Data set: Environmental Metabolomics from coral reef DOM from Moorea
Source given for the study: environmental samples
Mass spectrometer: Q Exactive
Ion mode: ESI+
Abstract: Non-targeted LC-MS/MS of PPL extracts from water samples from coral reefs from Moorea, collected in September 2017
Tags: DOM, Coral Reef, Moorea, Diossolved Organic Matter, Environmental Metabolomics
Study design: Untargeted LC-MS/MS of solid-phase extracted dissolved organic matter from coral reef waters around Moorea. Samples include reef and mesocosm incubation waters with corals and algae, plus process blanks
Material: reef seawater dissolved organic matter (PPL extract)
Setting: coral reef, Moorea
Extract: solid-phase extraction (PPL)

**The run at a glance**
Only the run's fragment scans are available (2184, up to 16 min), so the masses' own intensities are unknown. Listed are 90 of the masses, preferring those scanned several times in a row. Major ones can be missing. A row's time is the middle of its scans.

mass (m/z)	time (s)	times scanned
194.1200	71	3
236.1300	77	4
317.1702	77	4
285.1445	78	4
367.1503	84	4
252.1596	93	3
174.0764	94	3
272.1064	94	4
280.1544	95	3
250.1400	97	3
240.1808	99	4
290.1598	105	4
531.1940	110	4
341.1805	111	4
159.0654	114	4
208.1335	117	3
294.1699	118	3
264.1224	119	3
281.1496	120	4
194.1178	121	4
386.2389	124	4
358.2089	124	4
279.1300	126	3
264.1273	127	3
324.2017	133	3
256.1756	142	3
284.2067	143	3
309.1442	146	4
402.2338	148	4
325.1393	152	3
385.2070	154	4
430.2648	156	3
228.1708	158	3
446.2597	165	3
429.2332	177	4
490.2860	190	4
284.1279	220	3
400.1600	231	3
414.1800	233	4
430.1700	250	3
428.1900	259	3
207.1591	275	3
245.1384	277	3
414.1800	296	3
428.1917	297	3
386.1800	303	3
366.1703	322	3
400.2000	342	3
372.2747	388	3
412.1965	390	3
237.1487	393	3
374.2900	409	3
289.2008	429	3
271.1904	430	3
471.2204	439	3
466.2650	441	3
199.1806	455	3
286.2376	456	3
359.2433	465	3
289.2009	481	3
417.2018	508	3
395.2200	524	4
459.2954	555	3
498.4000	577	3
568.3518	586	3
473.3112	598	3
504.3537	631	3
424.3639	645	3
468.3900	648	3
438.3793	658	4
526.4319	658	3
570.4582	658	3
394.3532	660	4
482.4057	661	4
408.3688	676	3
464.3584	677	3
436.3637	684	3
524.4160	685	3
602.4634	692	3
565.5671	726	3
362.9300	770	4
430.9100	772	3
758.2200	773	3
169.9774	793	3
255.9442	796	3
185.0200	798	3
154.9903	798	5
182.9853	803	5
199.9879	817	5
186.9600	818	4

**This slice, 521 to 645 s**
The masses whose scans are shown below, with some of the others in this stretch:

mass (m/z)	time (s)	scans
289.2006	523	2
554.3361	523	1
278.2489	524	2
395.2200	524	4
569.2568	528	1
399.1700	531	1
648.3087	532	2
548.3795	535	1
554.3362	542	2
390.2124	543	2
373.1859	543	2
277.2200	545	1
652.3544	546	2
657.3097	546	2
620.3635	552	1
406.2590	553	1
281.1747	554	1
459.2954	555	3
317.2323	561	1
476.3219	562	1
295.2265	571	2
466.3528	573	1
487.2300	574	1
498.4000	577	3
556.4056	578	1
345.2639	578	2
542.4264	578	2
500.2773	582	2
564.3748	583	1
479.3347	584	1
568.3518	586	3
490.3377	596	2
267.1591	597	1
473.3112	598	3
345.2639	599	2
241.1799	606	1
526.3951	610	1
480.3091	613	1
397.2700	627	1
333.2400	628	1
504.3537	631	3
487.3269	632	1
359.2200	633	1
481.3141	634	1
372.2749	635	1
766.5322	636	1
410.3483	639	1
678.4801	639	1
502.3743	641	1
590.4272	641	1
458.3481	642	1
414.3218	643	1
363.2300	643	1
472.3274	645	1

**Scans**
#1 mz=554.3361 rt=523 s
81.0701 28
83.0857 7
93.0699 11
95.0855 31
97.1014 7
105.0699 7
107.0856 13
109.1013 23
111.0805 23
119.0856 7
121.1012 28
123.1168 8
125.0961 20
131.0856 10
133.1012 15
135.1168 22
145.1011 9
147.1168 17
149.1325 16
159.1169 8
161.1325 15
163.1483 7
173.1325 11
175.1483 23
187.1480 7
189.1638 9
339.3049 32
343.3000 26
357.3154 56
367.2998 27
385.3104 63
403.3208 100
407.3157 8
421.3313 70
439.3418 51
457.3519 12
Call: Low-mass fragments fit 173.1325 C13H17+, 163.1483 C12H19+, 161.1325 C12H17+, 159.1169 C12H15+, 149.1325 C11H17+, 147.1168 C11H15+, 145.1011 C11H13+, 135.1168 C10H15+, 133.1012 C10H13+, 131.0856 C10H11+, 125.0961 C8H13O+, 123.1168 C9H15+, 121.1012 C9H13+, 119.0856 C9H11+, 111.0805 C7H11O+, 109.1013 C8H13+, 107.0856 C8H11+, 105.0699 C8H9+, 97.1014 C7H13+, 95.0855 C7H11+, 93.0699 C7H9+, 83.0857 C6H11+, 81.0701 C6H9+. Formula: undetermined. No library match.

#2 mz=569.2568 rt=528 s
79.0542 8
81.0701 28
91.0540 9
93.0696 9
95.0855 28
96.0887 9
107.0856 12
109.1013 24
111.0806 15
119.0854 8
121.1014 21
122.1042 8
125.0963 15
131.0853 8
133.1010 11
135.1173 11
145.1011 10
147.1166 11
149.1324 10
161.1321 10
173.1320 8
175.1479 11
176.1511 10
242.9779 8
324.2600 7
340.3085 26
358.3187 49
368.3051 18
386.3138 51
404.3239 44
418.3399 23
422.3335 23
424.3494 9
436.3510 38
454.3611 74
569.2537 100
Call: Low-mass fragments fit 173.1320 C13H17+, 161.1321 C12H17+, 149.1324 C11H17+, 147.1166 C11H15+, 145.1011 C11H13+, 135.1173 C10H15+, 133.1010 C10H13+, 131.0853 C10H11+, 125.0963 C8H13O+, 121.1014 C9H13+, 119.0854 C9H11+, 111.0806 C7H11O+, 109.1013 C8H13+, 107.0856 C8H11+, 95.0855 C7H11+, 93.0696 C7H9+, 91.0540 C7H7+, 81.0701 C6H9+, 79.0542 C6H7+. Formula: undetermined. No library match.

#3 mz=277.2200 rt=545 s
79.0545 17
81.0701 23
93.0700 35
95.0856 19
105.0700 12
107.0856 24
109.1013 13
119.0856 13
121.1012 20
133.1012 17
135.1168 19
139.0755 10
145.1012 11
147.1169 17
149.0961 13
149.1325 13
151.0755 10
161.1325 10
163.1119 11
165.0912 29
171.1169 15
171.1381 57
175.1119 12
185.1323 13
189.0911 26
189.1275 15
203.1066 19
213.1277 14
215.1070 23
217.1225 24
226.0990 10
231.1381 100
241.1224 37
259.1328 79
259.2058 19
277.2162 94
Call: Formula: undetermined. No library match.

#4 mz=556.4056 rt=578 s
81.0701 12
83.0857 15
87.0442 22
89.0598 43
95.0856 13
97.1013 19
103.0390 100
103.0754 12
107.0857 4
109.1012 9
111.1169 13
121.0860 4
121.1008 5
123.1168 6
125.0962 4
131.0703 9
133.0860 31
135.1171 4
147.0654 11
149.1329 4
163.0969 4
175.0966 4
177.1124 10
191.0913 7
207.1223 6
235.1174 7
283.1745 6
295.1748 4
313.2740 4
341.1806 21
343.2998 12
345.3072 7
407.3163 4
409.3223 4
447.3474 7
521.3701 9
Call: Candidate ion formulas, none certain: C27H58NO10+, score 0.65. If right, neutral C27H54O10, [M+NH4]+. If C27H58NO10+: assigned product ions: 521.3701 C27H53O9+, 407.3163 C25H43O4+, 341.1806 C14H29O9+, 295.1748 C13H27O7+, 283.1745 C12H27O7+, 235.1174 C10H19O6+, 207.1223 C9H19O5+, 191.0913 C8H15O5+, 177.1124 C8H17O4+, 147.0654 C6H11O4+, 133.0860 C6H13O3+, 131.0703 C6H11O3+, 125.0962 C8H13O+, 123.1168 C9H15+, 121.1008 C9H13+, 121.0860 C5H13O3+, 111.1169 C8H15+, 109.1012 C8H13+, 103.0754 C5H11O2+, 103.0390 C4H7O3+, 97.1013 C7H13+, 95.0856 C7H11+, 89.0598 C4H9O2+, 87.0442 C4H7O2+, 83.0857 C6H11+, 81.0701 C6H9+. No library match.

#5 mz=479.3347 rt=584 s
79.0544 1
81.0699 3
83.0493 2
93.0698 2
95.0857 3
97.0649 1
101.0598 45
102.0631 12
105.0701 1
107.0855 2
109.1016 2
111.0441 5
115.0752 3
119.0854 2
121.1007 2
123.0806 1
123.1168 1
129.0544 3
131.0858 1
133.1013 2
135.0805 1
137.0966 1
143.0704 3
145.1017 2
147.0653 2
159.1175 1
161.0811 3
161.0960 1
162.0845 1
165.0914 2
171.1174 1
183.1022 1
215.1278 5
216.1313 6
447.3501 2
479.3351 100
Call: Likely formula C26H48O6 ([M+Na]+, ion C26H48NaO6+). This ion alone may not settle the call. (p = 0.81).
Fragment ions: 479.3351 C26H48NaO6+ (precursor) | 215.1278 C11H19O4+ | 161.0811 C7H13O4+ | 143.0704 C7H11O3+ | 129.0544 C6H9O3+ | 121.1007 C9H13+ | 115.0752 C6H11O2+ | 111.0441 C6H7O2+ | 109.1016 C8H13+ | 107.0855 C8H11+ | 101.0598 C5H9O2+ | 95.0857 C7H11+ | 93.0698 C7H9+ | 81.0699 C6H9+

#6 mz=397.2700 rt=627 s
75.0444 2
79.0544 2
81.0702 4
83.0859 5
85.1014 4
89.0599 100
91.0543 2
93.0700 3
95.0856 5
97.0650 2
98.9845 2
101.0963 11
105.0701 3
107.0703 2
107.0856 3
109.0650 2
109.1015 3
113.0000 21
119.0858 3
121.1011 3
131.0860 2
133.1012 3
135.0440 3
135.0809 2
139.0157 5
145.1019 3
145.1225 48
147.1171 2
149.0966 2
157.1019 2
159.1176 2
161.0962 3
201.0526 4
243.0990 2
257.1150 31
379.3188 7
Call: Low-mass fragments fit 145.1225 C8H17O2+, 101.0963 C6H13O+, 89.0599 C4H9O2+, 83.0859 C6H11+. Commonly read as 89.0599 (polyethylene glycol unit), though other structures fit. Formula: undetermined. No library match.

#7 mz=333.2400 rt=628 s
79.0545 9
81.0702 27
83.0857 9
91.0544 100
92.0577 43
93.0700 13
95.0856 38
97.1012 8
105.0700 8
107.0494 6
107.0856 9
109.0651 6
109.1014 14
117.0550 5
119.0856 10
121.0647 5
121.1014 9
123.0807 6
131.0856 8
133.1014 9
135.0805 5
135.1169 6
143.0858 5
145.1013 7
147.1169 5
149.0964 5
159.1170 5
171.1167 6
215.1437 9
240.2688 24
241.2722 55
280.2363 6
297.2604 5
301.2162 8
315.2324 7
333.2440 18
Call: Tentatively the lipid FA 19:2;O (C19H34O3, [M+Na]+). (p = 0.57).
Fragment ions: 333.2440 C19H34NaO3+ (precursor) | 171.1167 C13H15+ | 159.1170 C12H15+ | 149.0964 C10H13O+ | 147.1169 C11H15+ | 145.1013 C11H13+ | 143.0858 C11H11+ | 135.1169 C10H15+ loss of C9H19NaO3 | 135.0805 C9H11O+ | 133.1014 C10H13+ | 131.0856 C10H11+ | 123.0807 C8H11O+ | 121.1014 C9H13+ | 121.0647 C8H9O+ | 119.0856 C9H11+ | 117.0550 C5H9O3+ | 109.1014 C8H13+ | 109.0651 C7H9O+ | 107.0856 C8H11+ | 107.0494 C7H7O+ | 105.0700 C8H9+ | 97.1012 C7H13+ | 95.0856 C7H11+ | 93.0700 C7H9+ | 91.0544 C7H7+ | 83.0857 C6H11+ | 81.0702 C6H9+ | 79.0545 C6H7+

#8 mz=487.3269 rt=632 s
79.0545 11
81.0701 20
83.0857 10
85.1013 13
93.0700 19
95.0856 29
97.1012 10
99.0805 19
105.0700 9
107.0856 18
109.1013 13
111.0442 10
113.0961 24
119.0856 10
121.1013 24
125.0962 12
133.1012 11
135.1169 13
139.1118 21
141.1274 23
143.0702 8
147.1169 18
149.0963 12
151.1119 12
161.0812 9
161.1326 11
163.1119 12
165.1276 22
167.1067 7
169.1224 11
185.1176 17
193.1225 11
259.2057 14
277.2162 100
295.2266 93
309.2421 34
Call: Tentative composition C26H47O8+. This ion alone may not settle the call. (p = 0.57).
Fragment ions: 309.2421 C19H33O3+ loss of C7H14O5 | 295.2266 C18H31O3+ loss of C8H16O5 | 277.2162 C18H29O2+ | 259.2057 C18H27O+ | 193.1225 C12H17O2+ | 185.1176 C10H17O3+ | 169.1224 C10H17O2+ | 167.1067 C10H15O2+ | 165.1276 C11H17O+ | 163.1119 C11H15O+ | 161.1326 C12H17+ | 161.0812 C7H13O4+ | 151.1119 C10H15O+ | 149.0963 C10H13O+ | 147.1169 C11H15+ | 143.0702 C7H11O3+ | 141.1274 C9H17O+ | 139.1118 C9H15O+ | 135.1169 C10H15+ | 133.1012 C10H13+ | 125.0962 C8H13O+ | 121.1013 C9H13+ | 119.0856 C9H11+ | 113.0961 C7H13O+ | 111.0442 C6H7O2+ | 109.1013 C8H13+ | 107.0856 C8H11+ | 105.0700 C8H9+ | 99.0805 C6H11O+ | 97.1012 C7H13+ | 95.0856 C7H11+ | 93.0700 C7H9+ | 85.1013 C6H13+ | 83.0857 C6H11+ | 81.0701 C6H9+ | 79.0545 C6H7+

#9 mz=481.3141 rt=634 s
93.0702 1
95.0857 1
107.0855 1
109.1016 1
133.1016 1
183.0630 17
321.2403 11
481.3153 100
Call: Candidate ion formulas, none certain: C25H46NaO7+, score 0.53. If right, neutral C25H46O7, [M+Na]+. If C25H46NaO7+: assigned product ions: 321.2403 C18H34NaO3+, 183.0630 C7H12NaO4+. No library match.

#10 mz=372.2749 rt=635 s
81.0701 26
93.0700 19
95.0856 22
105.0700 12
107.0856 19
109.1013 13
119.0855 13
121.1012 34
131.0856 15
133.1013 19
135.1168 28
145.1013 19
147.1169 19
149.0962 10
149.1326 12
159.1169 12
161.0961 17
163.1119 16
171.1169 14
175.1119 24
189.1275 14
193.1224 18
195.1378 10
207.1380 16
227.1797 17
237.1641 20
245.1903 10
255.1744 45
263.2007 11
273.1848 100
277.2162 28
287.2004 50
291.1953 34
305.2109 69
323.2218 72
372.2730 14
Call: Likely formula C20H34O5 ([M+NH4]+, ion C20H38NO5+). (p = 0.99).
Fragment ions: 372.2730 C20H38NO5+ (precursor) | 323.2218 C19H31O4+ | 305.2109 C19H29O3+ | 291.1953 C18H27O3+ | 287.2004 C19H27O2+ | 277.2162 C18H29O2+ | 273.1848 C18H25O2+ | 263.2007 C17H27O2+ | 255.1744 C18H23O+ | 245.1903 C17H25O+ | 227.1797 C17H23+ | 195.1378 C12H19O2+ loss of C8H19NO3 | 193.1224 C12H17O2+ | 189.1275 C13H17O+ | 175.1119 C12H15O+ | 171.1169 C13H15+ | 163.1119 C11H15O+ | 161.0961 C11H13O+ | 159.1169 C12H15+ | 149.1326 C11H17+ | 149.0962 C10H13O+ | 147.1169 C11H15+ | 145.1013 C11H13+ | 135.1168 C10H15+ | 133.1013 C10H13+ | 131.0856 C10H11+ | 121.1012 C9H13+ | 119.0855 C9H11+ | 109.1013 C8H13+ | 107.0856 C8H11+ | 105.0700 C8H9+ | 95.0856 C7H11+ | 93.0700 C7H9+ | 81.0701 C6H9+

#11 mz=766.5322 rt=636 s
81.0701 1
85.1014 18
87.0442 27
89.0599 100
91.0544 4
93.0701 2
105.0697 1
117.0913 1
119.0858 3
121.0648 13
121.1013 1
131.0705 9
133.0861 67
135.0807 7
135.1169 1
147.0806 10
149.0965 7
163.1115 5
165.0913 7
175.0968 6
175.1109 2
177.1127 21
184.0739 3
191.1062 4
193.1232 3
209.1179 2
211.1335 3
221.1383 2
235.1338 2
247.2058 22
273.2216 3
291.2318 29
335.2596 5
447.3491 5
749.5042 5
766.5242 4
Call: [M+NH4]+ of C39H72O13; a weak lead is CCCCCCCCCc1ccc(OCCOCCOCCOCCOCCOCCOCCOCCOCCOCCOCCOCCO)cc1 or something close to it. (p = 0.52).
Fragment ions: 766.5242 C39H76NO13+ (precursor) | 749.5042 C39H73O13+ loss of NH3 | 291.2318 C19H31O2+ | 247.2058 C17H27O+ | 177.1127 C8H17O4+ | 175.0968 C8H15O4+ | 165.0913 C10H13O2+ | 163.1115 C11H15O+ | 149.0965 C10H13O+ | 147.0806 C10H11O+ | 135.0807 C9H11O+ | 133.0861 C6H13O3+ | 131.0705 C6H11O3+ | 121.0648 C8H9O+ | 89.0599 C4H9O2+ | 87.0442 C4H7O2+ | 85.1014 C6H13+
Candidates for C39H72O13 [M+NH4]+, with the chance of each: CCCCCCCCCc1ccc(OCCOCCOCCOCCOCCOCCOCCOCCOCCOCCOCCOCCO)cc1: 0.33 | CCCCCCC(C)(C)c1ccc(OCCOCCOCCOCCOCCOCCOCCOCCOCCOCCOCCOCCO)cc1: 0.04 | something else: 0.63

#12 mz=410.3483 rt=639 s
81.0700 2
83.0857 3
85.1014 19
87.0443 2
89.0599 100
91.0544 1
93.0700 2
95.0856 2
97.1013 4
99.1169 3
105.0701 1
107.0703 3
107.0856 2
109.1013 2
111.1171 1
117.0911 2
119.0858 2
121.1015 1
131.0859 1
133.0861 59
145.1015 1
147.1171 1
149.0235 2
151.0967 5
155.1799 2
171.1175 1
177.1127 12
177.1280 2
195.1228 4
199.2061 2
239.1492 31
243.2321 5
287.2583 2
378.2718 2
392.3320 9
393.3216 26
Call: [M+NH4]+ of C21H44O6; a weak lead is 2-[2-[2-[2-(2-undecoxyethoxy)ethoxy]ethoxy]ethoxy]ethanol, CCCCCCCCCCCOCCOCCOCCOCCOCCO or something close to it. (p = 0.65). Likely class: Organooxygen compounds.
Fragment ions: 393.3216 C21H45O6+ loss of NH3 | 239.1492 C10H23O6+ loss of C11H25N | 151.0967 C6H15O4+ | 97.1013 C7H13+ | 85.1014 C6H13+

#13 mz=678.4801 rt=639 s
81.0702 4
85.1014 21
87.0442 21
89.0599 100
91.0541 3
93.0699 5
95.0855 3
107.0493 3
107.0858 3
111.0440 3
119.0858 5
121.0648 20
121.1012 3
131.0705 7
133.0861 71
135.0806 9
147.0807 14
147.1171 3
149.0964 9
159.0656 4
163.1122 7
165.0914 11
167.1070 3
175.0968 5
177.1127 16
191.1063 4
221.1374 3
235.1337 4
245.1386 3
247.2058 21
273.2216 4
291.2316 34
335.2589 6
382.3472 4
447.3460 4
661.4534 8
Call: [M+NH4]+ of C35H64O11; a weak lead is CCCCCCCCCc1ccc(OCCOCCOCCOCCOCCOCCOCCOCCOCCOCCO)cc1 or something close to it. (p = 0.52). Likely class: Phenol ethers.
Fragment ions: 661.4534 C35H65O11+ loss of NH3 | 335.2589 C21H35O3+ | 291.2316 C19H31O2+ | 273.2216 C19H29O+ | 247.2058 C17H27O+ | 191.1063 C12H15O2+ | 177.1127 C8H17O4+ | 175.0968 C8H15O4+ | 165.0914 C10H13O2+ | 163.1122 C11H15O+ | 149.0964 C10H13O+ | 147.0807 C10H11O+ | 135.0806 C9H11O+ | 133.0861 C6H13O3+ | 131.0705 C6H11O3+ | 121.0648 C8H9O+ | 119.0858 C9H11+ | 93.0699 C7H9+ | 89.0599 C4H9O2+ | 87.0442 C4H7O2+ | 85.1014 C6H13+
Candidates for C35H64O11 [M+NH4]+, with the chance of each: CCCCCCCCCc1ccc(OCCOCCOCCOCCOCCOCCOCCOCCOCCOCCO)cc1: 0.18 | CCCCCCC(C)(C)c1ccc(OCCOCCOCCOCCOCCOCCOCCOCCOCCOCCO)cc1: 0.14 | CC(C)CC(C)CC(C)c1ccc(OCCOCCOCCOCCOCCOCCOCCOCCOCCOCCO)cc1: 0.06 | something else: 0.62

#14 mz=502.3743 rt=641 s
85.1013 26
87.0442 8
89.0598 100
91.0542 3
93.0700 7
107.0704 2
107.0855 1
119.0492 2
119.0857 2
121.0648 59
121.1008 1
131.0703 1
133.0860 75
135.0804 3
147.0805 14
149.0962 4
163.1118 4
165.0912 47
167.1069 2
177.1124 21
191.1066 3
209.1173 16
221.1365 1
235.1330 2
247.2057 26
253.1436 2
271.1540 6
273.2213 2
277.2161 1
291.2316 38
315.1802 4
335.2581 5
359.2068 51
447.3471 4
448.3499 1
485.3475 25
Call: Likely formula C27H48O7 ([M+NH4]+, ion C27H52NO7+). (p = 1.00). Likely class: Benzene and substituted derivatives.
Fragment ions: 485.3475 C27H49O7+ loss of NH3 | 359.2068 C18H31O7+ loss of C9H21N | 315.1802 C16H27O6+ loss of C11H25NO | 271.1540 C14H23O5+ | 247.2057 C17H27O+ | 209.1173 C12H17O3+ | 165.0912 C10H13O2+ | 149.0962 C10H13O+ | 147.0805 C10H11O+ | 121.0648 C8H9O+ | 93.0700 C7H9+ | 87.0442 C4H7O2+ | 85.1013 C6H13+
Candidates for C27H48O7 [M+NH4]+, with the chance of each: CCCCCCC(C)(C)c1ccc(OCCOCCOCCOCCOCCOCCO)cc1: 0.21 | CCCCCCCCCc1ccc(OCCOCCOCCOCCOCCOCCO)cc1: 0.14 | something else: 0.65

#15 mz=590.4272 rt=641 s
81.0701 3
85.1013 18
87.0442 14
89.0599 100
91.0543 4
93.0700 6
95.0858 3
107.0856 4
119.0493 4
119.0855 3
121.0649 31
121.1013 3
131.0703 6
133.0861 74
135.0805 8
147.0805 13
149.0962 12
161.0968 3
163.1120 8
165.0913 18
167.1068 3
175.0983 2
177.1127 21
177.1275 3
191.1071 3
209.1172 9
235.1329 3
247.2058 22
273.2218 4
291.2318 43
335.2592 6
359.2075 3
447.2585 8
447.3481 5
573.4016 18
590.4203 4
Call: [M+NH4]+ of C31H56O9; a weak lead is CCCCCCCCCc1ccc(OCCOCCOCCOCCOCCOCCOCCOCCO)cc1 or something close to it. (p = 0.52). Likely class: Phenol ethers.
Fragment ions: 590.4203 C31H60NO9+ (precursor) | 573.4016 C31H57O9+ loss of NH3 | 447.3481 C28H47O4+ | 447.2585 C22H39O9+ loss of C9H21N | 291.2318 C19H31O2+ | 273.2218 C19H29O+ | 247.2058 C17H27O+ | 209.1172 C12H17O3+ | 165.0913 C10H13O2+ | 163.1120 C11H15O+ | 149.0962 C10H13O+ | 147.0805 C10H11O+ | 135.0805 C9H11O+ | 131.0703 C6H11O3+ | 121.0649 C8H9O+ | 93.0700 C7H9+ | 87.0442 C4H7O2+ | 85.1013 C6H13+
Candidates for C31H56O9 [M+NH4]+, with the chance of each: CCCCCCCCCc1ccc(OCCOCCOCCOCCOCCOCCOCCOCCO)cc1: 0.30 | CCCCCCC(C)(C)c1ccc(OCCOCCOCCOCCOCCOCCOCCOCCO)cc1: 0.20 | something else: 0.50

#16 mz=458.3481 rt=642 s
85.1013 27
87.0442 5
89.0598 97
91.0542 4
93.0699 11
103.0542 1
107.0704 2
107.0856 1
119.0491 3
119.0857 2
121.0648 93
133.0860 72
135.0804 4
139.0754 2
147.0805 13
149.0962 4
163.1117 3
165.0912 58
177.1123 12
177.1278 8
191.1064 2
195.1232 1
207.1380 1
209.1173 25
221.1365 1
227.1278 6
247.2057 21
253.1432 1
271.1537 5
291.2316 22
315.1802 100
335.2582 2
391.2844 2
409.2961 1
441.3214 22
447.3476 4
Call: Likely formula C25H44O6 ([M+NH4]+, ion C25H48NO6+). (p = 1.00). Likely class: Benzene and substituted derivatives.
Fragment ions: 441.3214 C25H45O6+ loss of NH3 | 315.1802 C16H27O6+ loss of C9H21N | 271.1537 C14H23O5+ loss of C11H25NO | 247.2057 C17H27O+ | 227.1278 C12H19O4+ | 209.1173 C12H17O3+ | 177.1278 C12H17O+ | 165.0912 C10H13O2+ | 147.0805 C10H11O+ | 135.0804 C9H11O+ | 121.0648 C8H9O+ | 93.0699 C7H9+ | 91.0542 C7H7+ | 87.0442 C4H7O2+ | 85.1013 C6H13+
Candidates for C25H44O6 [M+NH4]+, with the chance of each: CCCCCCC(C)(C)c1ccc(OCCOCCOCCOCCOCCO)cc1: 0.28 | CCCCCCCCCc1ccc(OCCOCCOCCOCCOCCO)cc1: 0.14 | something else: 0.58

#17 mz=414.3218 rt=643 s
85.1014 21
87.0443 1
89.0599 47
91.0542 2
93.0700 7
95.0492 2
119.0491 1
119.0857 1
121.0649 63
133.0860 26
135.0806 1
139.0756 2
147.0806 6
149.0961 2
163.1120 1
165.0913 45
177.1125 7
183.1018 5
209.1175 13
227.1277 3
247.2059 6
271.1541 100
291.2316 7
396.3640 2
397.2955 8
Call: Likely formula C23H40O5 ([M+NH4]+, ion C23H44NO5+). (p = 1.00).
Fragment ions: 397.2955 C23H41O5+ loss of NH3 | 271.1541 C14H23O5+ loss of C9H21N | 209.1175 C12H17O3+ | 183.1018 C10H15O3+ | 165.0913 C10H13O2+ | 147.0806 C10H11O+ | 121.0649 C8H9O+ | 93.0700 C7H9+ | 85.1014 C6H13+

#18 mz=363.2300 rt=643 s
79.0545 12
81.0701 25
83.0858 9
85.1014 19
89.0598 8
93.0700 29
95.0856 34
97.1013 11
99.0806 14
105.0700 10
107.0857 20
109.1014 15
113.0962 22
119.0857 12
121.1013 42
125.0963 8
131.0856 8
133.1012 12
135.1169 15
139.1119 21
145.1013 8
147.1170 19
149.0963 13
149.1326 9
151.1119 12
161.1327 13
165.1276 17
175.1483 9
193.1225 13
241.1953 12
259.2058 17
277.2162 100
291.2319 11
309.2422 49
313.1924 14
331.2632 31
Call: Low-mass fragments fit 165.1276 C11H17O+, 161.1327 C12H17+, 151.1119 C10H15O+, 149.1326 C11H17+, 149.0963 C10H13O+, 147.1170 C11H15+, 145.1013 C11H13+, 139.1119 C9H15O+, 135.1169 C10H15+, 133.1012 C10H13+, 131.0856 C10H11+, 125.0963 C8H13O+, 121.1013 C9H13+, 119.0857 C9H11+, 113.0962 C7H13O+, 109.1014 C8H13+, 107.0857 C8H11+, 105.0700 C8H9+, 99.0806 C6H11O+, 97.1013 C7H13+, 95.0856 C7H11+, 93.0700 C7H9+, 89.0598 C4H9O2+, 85.1014 C6H13+, 83.0858 C6H11+, 81.0701 C6H9+, 79.0545 C6H7+. Formula: undetermined. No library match.

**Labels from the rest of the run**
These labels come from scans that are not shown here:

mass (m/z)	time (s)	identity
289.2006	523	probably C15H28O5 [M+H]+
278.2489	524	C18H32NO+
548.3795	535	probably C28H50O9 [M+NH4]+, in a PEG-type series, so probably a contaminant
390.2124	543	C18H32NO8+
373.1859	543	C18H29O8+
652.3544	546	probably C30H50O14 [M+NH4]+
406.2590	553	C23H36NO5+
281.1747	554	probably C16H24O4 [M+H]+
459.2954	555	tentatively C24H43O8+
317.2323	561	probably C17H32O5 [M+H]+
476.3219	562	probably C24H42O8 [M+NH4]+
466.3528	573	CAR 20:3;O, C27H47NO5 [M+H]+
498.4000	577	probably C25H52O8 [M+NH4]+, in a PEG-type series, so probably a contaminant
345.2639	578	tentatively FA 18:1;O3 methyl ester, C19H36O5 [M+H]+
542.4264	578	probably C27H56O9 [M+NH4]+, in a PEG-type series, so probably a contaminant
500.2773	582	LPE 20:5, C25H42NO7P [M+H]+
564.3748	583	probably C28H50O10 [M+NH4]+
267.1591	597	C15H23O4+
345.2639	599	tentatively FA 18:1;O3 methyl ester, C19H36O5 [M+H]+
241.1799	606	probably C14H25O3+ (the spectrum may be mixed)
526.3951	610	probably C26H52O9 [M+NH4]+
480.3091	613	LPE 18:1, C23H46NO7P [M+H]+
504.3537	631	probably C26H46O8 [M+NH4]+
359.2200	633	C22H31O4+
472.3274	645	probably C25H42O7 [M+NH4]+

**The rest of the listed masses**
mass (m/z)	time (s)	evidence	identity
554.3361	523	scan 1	unassigned
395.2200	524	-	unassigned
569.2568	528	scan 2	unassigned
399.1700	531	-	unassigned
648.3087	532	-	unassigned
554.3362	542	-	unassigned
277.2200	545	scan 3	unassigned
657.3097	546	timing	probably [M+Na]+ of the molecule that gives 652.3544 (C30H50O14)
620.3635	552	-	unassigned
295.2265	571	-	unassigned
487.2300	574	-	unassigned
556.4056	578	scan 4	unassigned
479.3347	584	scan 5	probably C26H48O6 [M+Na]+
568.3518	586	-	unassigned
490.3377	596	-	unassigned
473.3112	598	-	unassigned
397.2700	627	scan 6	unassigned
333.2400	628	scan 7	tentatively FA 19:2;O, C19H34O3 [M+Na]+
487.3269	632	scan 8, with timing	probably [M+H]+ of the molecule that gives 504.3537 (C26H46O8)
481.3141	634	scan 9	unassigned
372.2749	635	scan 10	probably C20H34O5 [M+NH4]+
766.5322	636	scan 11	tentatively CCCCCCCCCc1ccc(OCCOCCOCCOCCOCCOCCOCCOCCOCCOCCOCCOCCO)cc1 or an isomer, C39H72O13 [M+NH4]+, usually a lab contaminant
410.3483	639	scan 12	tentatively 2-[2-[2-[2-(2-undecoxyethoxy)ethoxy]ethoxy]ethoxy]ethanol or an isomer, C21H44O6 [M+NH4]+, usually a lab contaminant
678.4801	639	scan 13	tentatively CCCCCCCCCc1ccc(OCCOCCOCCOCCOCCOCCOCCOCCOCCOCCO)cc1 or an isomer, C35H64O11 [M+NH4]+, usually a lab contaminant
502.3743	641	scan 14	probably C27H48O7 [M+NH4]+
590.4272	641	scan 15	tentatively CCCCCCCCCc1ccc(OCCOCCOCCOCCOCCOCCOCCOCCO)cc1 or an isomer, C31H56O9 [M+NH4]+, usually a lab contaminant
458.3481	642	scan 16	probably C25H44O6 [M+NH4]+
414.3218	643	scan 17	probably C23H40O5 [M+NH4]+
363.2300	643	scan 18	unassigned

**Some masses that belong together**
- At 546 s, 2 masses probably come from one molecule, C30H50O14: 652.3544 [M+NH4]+ and 657.3097 [M+Na]+.
- At 631 s, 2 masses probably come from one molecule, C26H46O8: 504.3537 [M+NH4]+ and 487.3269 [M+H]+.